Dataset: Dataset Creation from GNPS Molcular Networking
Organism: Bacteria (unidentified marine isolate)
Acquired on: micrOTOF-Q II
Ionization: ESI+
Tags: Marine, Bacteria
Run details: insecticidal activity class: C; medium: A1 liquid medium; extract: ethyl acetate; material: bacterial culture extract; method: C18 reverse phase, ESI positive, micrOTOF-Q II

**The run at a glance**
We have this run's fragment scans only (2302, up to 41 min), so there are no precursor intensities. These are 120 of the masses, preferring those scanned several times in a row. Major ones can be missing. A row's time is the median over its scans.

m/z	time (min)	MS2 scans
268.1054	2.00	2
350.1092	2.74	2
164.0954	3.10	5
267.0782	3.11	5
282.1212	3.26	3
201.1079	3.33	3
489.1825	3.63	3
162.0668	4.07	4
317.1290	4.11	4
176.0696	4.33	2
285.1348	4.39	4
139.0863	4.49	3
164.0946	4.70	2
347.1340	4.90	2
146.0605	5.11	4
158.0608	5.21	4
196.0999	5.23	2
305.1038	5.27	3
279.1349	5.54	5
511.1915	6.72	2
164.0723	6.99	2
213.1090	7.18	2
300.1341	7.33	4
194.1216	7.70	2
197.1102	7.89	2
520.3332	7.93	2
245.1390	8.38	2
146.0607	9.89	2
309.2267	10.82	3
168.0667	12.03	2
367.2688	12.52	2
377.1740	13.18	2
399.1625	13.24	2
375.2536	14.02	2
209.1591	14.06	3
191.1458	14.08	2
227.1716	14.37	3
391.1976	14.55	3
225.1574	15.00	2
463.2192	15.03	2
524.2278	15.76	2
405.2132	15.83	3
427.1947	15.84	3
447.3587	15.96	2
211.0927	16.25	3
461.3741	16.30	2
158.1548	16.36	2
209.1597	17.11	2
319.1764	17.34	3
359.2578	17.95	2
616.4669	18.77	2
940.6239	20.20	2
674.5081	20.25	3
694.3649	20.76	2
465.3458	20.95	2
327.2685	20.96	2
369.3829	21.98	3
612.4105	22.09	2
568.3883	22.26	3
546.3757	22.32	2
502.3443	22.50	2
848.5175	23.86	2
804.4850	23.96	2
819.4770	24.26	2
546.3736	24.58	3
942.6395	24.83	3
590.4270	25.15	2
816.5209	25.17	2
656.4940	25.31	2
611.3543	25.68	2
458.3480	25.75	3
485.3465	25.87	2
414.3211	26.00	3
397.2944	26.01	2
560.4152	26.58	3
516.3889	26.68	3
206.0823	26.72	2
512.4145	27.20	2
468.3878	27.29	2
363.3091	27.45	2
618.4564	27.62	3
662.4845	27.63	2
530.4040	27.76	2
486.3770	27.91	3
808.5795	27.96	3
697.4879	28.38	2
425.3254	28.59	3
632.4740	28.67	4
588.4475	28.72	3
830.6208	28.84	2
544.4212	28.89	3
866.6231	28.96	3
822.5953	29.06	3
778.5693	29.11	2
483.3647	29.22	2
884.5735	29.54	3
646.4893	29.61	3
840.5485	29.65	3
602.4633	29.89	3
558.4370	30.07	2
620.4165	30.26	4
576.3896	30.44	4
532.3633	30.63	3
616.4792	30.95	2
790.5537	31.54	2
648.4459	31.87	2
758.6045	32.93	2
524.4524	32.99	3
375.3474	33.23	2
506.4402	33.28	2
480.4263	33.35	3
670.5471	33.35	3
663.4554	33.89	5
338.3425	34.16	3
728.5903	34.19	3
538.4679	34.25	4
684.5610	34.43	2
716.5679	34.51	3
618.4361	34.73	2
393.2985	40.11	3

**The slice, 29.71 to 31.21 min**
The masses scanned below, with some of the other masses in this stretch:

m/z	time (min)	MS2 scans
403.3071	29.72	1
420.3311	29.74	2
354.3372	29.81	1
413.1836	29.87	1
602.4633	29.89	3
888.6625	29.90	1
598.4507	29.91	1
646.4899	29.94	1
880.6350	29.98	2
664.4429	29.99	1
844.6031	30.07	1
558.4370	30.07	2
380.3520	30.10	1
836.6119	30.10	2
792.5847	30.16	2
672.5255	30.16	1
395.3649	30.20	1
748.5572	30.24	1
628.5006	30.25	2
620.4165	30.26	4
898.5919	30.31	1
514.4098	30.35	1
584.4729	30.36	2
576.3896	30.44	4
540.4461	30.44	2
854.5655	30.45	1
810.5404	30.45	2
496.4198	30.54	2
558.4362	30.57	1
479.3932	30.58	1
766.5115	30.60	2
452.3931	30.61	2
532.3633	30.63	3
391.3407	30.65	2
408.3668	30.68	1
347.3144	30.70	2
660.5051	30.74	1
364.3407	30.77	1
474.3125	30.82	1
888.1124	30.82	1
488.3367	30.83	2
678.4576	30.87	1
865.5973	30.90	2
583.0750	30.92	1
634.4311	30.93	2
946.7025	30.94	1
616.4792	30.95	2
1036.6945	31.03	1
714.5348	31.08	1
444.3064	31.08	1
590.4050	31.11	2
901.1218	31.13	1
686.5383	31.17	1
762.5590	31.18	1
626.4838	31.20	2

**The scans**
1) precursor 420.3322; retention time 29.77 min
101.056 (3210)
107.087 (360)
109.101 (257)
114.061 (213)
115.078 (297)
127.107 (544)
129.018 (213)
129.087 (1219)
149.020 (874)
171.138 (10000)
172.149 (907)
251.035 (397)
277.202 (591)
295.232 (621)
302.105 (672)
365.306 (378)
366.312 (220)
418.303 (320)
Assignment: Ion formula probably C22H46NO6+. (p = 0.59).
Peak assignments:
- m/z 277.202 C14H29O5+
- m/z 171.138 C10H19O2+

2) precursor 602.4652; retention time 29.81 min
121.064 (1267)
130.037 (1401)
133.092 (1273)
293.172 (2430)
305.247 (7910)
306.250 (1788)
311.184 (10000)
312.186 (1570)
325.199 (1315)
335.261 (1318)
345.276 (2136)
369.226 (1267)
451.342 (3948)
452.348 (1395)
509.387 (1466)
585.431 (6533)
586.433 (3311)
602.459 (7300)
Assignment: Ion formula probably C33H64NO8+. (p = 0.65).
Peak assignments:
- m/z 602.459 C33H64NO8+ precursor
- m/z 586.433 C32H60NO8+ loss of CH4
- m/z 585.431 C33H61O8+ loss of NH3
- m/z 509.387 C30H53O6+
- m/z 325.199 C18H29O5+
- m/z 311.184 C17H27O5+
- m/z 305.247 C20H33O2+
- m/z 293.172 C17H25O4+
- m/z 121.064 C8H9O+

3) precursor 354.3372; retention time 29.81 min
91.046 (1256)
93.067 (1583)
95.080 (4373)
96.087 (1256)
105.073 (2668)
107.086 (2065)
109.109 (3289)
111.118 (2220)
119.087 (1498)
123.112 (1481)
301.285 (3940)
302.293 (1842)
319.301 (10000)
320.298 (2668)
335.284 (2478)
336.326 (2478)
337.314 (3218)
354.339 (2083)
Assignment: Ion formula probably C22H44NO2+.

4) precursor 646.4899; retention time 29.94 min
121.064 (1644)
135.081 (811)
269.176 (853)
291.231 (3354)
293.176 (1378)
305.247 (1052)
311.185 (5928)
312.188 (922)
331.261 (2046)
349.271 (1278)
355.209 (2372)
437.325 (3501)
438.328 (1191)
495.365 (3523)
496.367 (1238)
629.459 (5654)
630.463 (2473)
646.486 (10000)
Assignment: Ion formula probably C35H68NO9+. (p = 0.63).
Peak assignments:
- m/z 646.486 C35H68NO9+ precursor
- m/z 629.459 C35H65O9+ loss of NH3
- m/z 355.209 C19H31O6+
- m/z 349.271 C22H37O3+
- m/z 331.261 C22H35O2+
- m/z 311.185 C17H27O5+
- m/z 305.247 C20H33O2+
- m/z 291.231 C19H31O2+
- m/z 135.081 C9H11O+
- m/z 121.064 C8H9O+

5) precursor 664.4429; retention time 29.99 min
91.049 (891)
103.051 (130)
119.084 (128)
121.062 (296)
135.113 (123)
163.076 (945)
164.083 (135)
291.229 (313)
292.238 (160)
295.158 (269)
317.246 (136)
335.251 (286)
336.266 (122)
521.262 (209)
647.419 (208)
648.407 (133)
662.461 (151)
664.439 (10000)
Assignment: Ion formula probably C37H62NO9+. (p = 0.68).
Peak assignments:
- m/z 664.439 C37H62NO9+ precursor
- m/z 648.407 C36H58NO9+ loss of CH4
- m/z 647.419 C37H59O9+ loss of NH3
- m/z 336.266 C24H34N+
- m/z 317.246 C21H33O2+
- m/z 291.229 C19H31O2+
- m/z 163.076 C10H11O2+
- m/z 119.084 C9H11+

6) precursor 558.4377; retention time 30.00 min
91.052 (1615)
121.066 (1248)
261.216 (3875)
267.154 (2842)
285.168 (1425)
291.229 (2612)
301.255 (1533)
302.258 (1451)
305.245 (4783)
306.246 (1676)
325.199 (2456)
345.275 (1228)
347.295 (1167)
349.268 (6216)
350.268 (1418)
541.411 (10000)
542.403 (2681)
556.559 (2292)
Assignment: Precursor loses NH3 to 541.411.

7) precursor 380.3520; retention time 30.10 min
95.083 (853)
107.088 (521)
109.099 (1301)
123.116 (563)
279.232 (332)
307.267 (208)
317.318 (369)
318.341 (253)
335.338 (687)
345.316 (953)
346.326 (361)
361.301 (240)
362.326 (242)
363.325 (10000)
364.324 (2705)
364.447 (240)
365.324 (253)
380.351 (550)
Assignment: Ion formula probably C24H46NO2+. (p = 0.88).
Peak assignments:
- m/z 380.351 C24H46NO2+ precursor
- m/z 363.325 C24H43O2+ loss of NH3
- m/z 345.316 C24H41O+ loss of H2O + NH3
- m/z 123.116 C9H15+
- m/z 109.099 C8H13+
- m/z 95.083 C7H11+

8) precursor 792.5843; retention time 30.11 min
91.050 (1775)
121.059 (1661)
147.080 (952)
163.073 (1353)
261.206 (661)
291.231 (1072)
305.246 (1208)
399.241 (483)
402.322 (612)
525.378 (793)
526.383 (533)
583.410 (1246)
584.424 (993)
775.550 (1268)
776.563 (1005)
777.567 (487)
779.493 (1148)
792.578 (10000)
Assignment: Precursor loses NH3 to 775.550.

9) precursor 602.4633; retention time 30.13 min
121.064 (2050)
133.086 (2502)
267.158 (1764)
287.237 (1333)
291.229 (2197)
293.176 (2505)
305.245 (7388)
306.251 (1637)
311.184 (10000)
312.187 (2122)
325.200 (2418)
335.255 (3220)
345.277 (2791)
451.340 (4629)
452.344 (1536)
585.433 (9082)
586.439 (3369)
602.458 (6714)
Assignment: Ion formula probably C33H64NO8+. (p = 0.65).
Peak assignments:
- m/z 602.458 C33H64NO8+ precursor
- m/z 585.433 C33H61O8+ loss of NH3
- m/z 325.200 C18H29O5+
- m/z 311.184 C17H27O5+
- m/z 305.245 C20H33O2+
- m/z 291.229 C19H31O2+
- m/z 287.237 C20H31O+
- m/z 267.158 C15H23O4+
- m/z 121.064 C8H9O+

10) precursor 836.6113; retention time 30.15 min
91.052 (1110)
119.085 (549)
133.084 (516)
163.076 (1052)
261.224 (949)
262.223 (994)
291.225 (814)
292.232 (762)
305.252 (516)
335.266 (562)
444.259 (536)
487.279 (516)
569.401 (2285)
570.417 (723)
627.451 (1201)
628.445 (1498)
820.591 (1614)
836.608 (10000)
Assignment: No annotation.

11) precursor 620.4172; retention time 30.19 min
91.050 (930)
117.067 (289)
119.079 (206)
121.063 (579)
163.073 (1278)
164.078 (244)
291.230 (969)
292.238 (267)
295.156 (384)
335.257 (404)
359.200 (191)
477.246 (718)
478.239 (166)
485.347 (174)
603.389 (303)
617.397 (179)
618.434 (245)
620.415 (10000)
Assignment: Precursor loses NH3 to 603.389.

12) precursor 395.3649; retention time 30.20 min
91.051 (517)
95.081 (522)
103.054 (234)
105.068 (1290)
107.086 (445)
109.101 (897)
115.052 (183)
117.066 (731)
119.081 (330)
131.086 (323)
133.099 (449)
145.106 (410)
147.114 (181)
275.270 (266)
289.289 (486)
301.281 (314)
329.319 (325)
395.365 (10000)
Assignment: Tentative formulas, best first: C24H47N2O2+ 0.28. Low-mass fragments fit 107.086 C8H11+.

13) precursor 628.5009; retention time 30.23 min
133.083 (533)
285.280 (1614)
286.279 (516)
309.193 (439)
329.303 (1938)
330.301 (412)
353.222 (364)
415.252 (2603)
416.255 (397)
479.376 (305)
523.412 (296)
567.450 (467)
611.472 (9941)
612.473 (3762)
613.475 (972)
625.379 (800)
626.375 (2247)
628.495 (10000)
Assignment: [M+NH4]+ of C32H66O10; a weak lead is CCCCCCCCCCCCCCOCCOCCOCCOCCOCCOCCOCCOCCOCCO or something close to it. (p = 0.52). Class: Organooxygen compounds.
Peak assignments:
- m/z 628.495 C32H70NO10+ precursor
- m/z 611.472 C32H67O10+ loss of NH3
- m/z 567.450 C30H63O9+ loss of C2H7NO
- m/z 415.252 C18H39O10+
- m/z 330.301 C19H40NO3+
- m/z 329.303 C20H41O3+
- m/z 285.280 C18H37O2+

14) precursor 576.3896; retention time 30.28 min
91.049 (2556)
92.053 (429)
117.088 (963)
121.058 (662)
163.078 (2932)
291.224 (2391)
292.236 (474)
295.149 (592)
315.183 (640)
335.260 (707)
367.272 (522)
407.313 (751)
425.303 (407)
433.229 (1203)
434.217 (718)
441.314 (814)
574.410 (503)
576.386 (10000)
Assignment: Ion formula C33H54NO7+; adduct and structure open. A better scan would help confirm this.

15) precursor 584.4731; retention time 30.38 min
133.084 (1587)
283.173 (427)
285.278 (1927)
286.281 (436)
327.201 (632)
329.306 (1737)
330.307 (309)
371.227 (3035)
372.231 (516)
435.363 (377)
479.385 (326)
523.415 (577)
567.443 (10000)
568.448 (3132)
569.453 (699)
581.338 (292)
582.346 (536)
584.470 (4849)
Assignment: [M+NH4]+ of C30H62O9; a weak lead is CCCCCCCCCCCCCCOCCOCCOCCOCCOCCOCCOCCOCCO or something close to it. (p = 0.56). Class: Organooxygen compounds.
Peak assignments:
- m/z 584.470 C30H66NO9+ precursor
- m/z 567.443 C30H63O9+ loss of NH3
- m/z 523.415 C28H59O8+ loss of C2H7NO
- m/z 371.227 C16H35O9+
- m/z 327.201 C14H31O8+
- m/z 285.278 C18H37O2+
- m/z 283.173 C12H27O7+
- m/z 133.084 C6H13O3+

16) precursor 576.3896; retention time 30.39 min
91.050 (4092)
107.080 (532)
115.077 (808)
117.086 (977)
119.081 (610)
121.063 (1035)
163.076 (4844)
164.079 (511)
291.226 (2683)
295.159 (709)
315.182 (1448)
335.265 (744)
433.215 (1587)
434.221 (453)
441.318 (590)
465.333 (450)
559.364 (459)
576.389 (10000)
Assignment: Ion formula C33H54NO7+; adduct and structure open. A better scan would help confirm this.

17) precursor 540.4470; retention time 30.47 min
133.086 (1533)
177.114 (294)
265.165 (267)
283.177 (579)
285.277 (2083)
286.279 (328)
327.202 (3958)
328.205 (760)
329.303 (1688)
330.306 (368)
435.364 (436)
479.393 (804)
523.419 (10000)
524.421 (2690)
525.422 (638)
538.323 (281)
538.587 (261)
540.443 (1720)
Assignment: [M+NH4]+ of C28H58O8; a weak lead is CCCCCCCCCCCCCCOCCOCCOCCOCCOCCOCCOCCO or something close to it. (p = 0.66). Class: Organooxygen compounds.
Peak assignments:
- m/z 540.443 C28H62NO8+ precursor
- m/z 523.419 C28H59O8+ loss of NH3
- m/z 479.393 C26H55O7+ loss of C2H7NO
- m/z 435.364 C24H51O6+
- m/z 327.202 C14H31O8+
- m/z 285.277 C18H37O2+

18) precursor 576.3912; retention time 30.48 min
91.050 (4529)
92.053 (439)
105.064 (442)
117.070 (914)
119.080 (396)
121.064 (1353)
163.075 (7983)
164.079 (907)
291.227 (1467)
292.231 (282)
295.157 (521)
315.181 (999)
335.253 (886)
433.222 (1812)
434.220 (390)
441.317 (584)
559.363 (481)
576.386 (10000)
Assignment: Likely formula C33H50O7 ([M+NH4]+, ion C33H54NO7+). (p = 0.75).
Peak assignments:
- m/z 576.386 C33H54NO7+ precursor
- m/z 559.363 C33H51O7+ loss of NH3
- m/z 434.220 C23H32NO7+
- m/z 433.222 C24H33O7+
- m/z 335.253 C21H35O3+
- m/z 315.181 C16H27O6+
- m/z 291.227 C19H31O2+
- m/z 163.075 C10H11O2+
- m/z 121.064 C8H9O+
- m/z 117.070 C9H9+

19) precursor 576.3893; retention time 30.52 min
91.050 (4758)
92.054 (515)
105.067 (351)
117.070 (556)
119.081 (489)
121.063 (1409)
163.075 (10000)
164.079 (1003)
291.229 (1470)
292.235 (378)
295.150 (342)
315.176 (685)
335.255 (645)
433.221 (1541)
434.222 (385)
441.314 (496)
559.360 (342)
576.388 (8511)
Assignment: Likely formula C33H50O7 ([M+NH4]+, ion C33H54NO7+). (p = 0.76). Class: Benzene and substituted derivatives.
Peak assignments:
- m/z 576.388 C33H54NO7+ precursor
- m/z 433.221 C24H33O7+
- m/z 335.255 C21H35O3+
- m/z 291.229 C19H31O2+
- m/z 163.075 C10H11O2+
- m/z 121.063 C8H9O+
- m/z 117.070 C9H9+

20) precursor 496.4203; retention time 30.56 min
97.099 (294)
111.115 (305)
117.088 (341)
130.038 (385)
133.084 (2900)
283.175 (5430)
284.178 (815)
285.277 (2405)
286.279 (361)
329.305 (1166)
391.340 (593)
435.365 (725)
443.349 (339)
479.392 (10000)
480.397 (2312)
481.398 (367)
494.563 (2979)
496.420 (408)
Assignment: Likely formula C26H54O7 ([M+NH4]+, ion C26H58NO7+). (p = 0.74). Class: Organooxygen compounds.
Peak assignments:
- m/z 496.420 C26H58NO7+ precursor
- m/z 479.392 C26H55O7+ loss of NH3
- m/z 435.365 C24H51O6+ loss of C2H7NO
- m/z 391.340 C22H47O5+
- m/z 283.175 C12H27O7+
Ranked candidates for C26H54O7 [M+NH4]+:
- 3,6,9,12,15,18-Hexaoxadotriacontan-1-ol, CCCCCCCCCCCCCCOCCOCCOCCOCCOCCOCCO 0.48
- not listed 0.52

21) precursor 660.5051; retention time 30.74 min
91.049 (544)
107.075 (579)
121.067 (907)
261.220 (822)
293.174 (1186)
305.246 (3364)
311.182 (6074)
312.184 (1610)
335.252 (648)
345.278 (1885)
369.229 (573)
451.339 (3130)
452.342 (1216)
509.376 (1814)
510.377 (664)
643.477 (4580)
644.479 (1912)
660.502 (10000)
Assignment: Ion formula probably C36H70NO9+. (p = 0.59).
Peak assignments:
- m/z 643.477 C36H67O9+ loss of NH3
- m/z 345.278 C23H37O2+
- m/z 305.246 C20H33O2+
- m/z 293.174 C17H25O4+
- m/z 261.220 C18H29O+

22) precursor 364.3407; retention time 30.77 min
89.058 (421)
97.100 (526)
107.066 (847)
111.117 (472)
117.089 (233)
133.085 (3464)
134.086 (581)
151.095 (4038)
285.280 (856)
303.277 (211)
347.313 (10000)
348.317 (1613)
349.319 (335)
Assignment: Likely formula C20H42O4 ([M+NH4]+, ion C20H46NO4+). (p = 0.97). Class: Organooxygen compounds.
Peak assignments:
- m/z 347.313 C20H43O4+ loss of NH3
- m/z 285.280 C18H37O2+
- m/z 151.095 C6H15O4+
- m/z 111.117 C8H15+
- m/z 97.100 C7H13+
Ranked candidates for C20H42O4 [M+NH4]+:
- 2-[2-(2-tetradecoxyethoxy)ethoxy]ethanol, CCCCCCCCCCCCCCOCCOCCOCCO 0.47
- not listed 0.53

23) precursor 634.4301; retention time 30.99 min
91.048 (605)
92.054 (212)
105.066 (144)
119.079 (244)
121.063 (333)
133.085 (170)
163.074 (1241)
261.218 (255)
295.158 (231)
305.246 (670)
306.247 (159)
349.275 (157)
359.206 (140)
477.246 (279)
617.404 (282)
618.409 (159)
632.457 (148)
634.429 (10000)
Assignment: Precursor loses NH3 to 617.404.

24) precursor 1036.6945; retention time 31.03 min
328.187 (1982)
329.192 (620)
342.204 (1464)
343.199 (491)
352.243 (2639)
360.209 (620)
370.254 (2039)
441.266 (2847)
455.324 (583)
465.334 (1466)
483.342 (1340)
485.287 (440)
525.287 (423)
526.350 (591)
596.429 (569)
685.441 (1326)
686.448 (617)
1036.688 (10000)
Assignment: [M+H]+ of C53H93N7O13; a weak lead is Pumilacidin B, CC(C)CCCCCCCCCC1CC(=O)NC(CCC(=O)O)C(=O)NC(CC(C)C)C(=O)NC(CC(C)C)C(=O)NC(CC(C)C)C(=O)NC(CC(=O)O)C(=O)NC(CC(C)C)C(=O)NC(C(C)C)C(=O)O1 or something close to it. (p = 0.51)

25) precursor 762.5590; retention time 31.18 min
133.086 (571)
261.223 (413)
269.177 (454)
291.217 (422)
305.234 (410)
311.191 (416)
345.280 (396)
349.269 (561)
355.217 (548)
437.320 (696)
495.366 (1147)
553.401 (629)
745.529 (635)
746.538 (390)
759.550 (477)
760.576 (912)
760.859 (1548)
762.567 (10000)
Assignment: Precursor loses NH3 to 745.529.

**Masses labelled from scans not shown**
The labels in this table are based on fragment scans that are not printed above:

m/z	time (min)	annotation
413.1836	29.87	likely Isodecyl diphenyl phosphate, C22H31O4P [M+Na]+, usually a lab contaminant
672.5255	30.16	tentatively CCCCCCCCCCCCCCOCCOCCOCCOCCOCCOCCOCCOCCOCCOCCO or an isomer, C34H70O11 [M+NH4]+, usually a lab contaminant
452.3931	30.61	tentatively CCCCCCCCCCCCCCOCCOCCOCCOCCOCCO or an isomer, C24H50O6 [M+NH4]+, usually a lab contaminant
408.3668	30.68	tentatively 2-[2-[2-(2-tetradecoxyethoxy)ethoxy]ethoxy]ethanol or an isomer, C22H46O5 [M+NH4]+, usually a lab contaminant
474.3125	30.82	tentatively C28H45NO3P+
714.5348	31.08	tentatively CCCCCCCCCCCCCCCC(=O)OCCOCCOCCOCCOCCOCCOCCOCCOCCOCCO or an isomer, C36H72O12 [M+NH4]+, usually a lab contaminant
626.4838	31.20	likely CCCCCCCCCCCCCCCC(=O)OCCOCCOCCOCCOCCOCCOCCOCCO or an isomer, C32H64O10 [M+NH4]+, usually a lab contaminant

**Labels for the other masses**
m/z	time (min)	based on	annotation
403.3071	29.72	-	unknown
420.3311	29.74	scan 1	tentatively C22H46NO6+
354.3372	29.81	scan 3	tentatively C22H44NO2+
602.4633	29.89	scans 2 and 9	tentatively C33H64NO8+, in a PEG-type series, so probably a contaminant
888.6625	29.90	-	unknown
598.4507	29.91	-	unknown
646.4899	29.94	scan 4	tentatively C35H68NO9+, in a PEG-type series, so probably a contaminant
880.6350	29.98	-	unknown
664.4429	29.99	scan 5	tentatively C37H62NO9+, in a PEG-type series, so probably a contaminant
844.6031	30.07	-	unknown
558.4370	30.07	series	probably an ethoxylated polymer, one of a series 44.026 Da apart in neutral mass
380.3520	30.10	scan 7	tentatively C24H46NO2+
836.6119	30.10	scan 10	unknown
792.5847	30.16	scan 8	unknown
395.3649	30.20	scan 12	unknown
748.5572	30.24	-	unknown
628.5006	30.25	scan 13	tentatively CCCCCCCCCCCCCCOCCOCCOCCOCCOCCOCCOCCOCCOCCO or an isomer, C32H66O10 [M+NH4]+, usually a lab contaminant
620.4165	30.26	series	probably an ethoxylated polymer, one of a series 44.026 Da apart in neutral mass
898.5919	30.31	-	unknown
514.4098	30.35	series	probably an ethoxylated polymer, one of a series 44.026 Da apart in neutral mass
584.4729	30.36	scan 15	tentatively CCCCCCCCCCCCCCOCCOCCOCCOCCOCCOCCOCCOCCO or an isomer, C30H62O9 [M+NH4]+, usually a lab contaminant
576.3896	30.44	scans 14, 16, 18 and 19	probably C33H50O7 [M+NH4]+, in a PEG-type series, so probably a contaminant
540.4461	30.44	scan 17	tentatively CCCCCCCCCCCCCCOCCOCCOCCOCCOCCOCCOCCO or an isomer, C28H58O8 [M+NH4]+, usually a lab contaminant
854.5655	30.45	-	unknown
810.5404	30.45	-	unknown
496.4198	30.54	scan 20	probably C26H54O7 [M+NH4]+, in a PEG-type series, so probably a contaminant
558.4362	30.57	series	probably an ethoxylated polymer, one of a series 44.026 Da apart in neutral mass
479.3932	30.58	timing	probably [M+H]+ of the molecule that gives 496.4198 (C26H54O7), in a PEG-type series, so probably a contaminant
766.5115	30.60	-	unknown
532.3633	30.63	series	probably an ethoxylated polymer, one of a series 44.026 Da apart in neutral mass
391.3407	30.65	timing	probably [M+H]+ of the molecule that gives 408.3668 (C22H46O5), usually a lab contaminant
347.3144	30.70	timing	probably [M+H]+ of the molecule that gives 364.3407 (C20H42O4), in a PEG-type series, so probably a contaminant
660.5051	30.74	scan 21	tentatively C36H70NO9+
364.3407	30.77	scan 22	probably C20H42O4 [M+NH4]+, in a PEG-type series, so probably a contaminant
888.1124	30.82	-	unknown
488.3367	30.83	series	probably an ethoxylated polymer, one of a series 44.026 Da apart in neutral mass
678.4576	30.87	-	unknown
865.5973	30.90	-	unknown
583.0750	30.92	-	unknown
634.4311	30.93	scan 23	unknown
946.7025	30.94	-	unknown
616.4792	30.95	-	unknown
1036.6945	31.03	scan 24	tentatively Pumilacidin B or an isomer, C53H93N7O13 [M+H]+
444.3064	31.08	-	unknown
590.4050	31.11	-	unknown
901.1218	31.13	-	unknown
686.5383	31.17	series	probably an ethoxylated polymer, one of a series 44.026 Da apart in neutral mass
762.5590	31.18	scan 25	unknown

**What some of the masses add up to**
- At 30.54 min, 2 masses probably come from one molecule, C26H54O7, in a PEG-type series, so probably a contaminant: 496.4198 [M+NH4]+ and 479.3932 [M+H]+.
- At 30.68 min, 2 masses probably come from one molecule, tentatively 2-[2-[2-(2-tetradecoxyethoxy)ethoxy]ethoxy]ethanol or an isomer (C22H46O5), usually a lab contaminant: 408.3668 [M+NH4]+ and 391.3407 [M+H]+.
- At 30.77 min, 2 masses probably come from one molecule, C20H42O4, in a PEG-type series, so probably a contaminant: 364.3407 [M+NH4]+ and 347.3144 [M+H]+.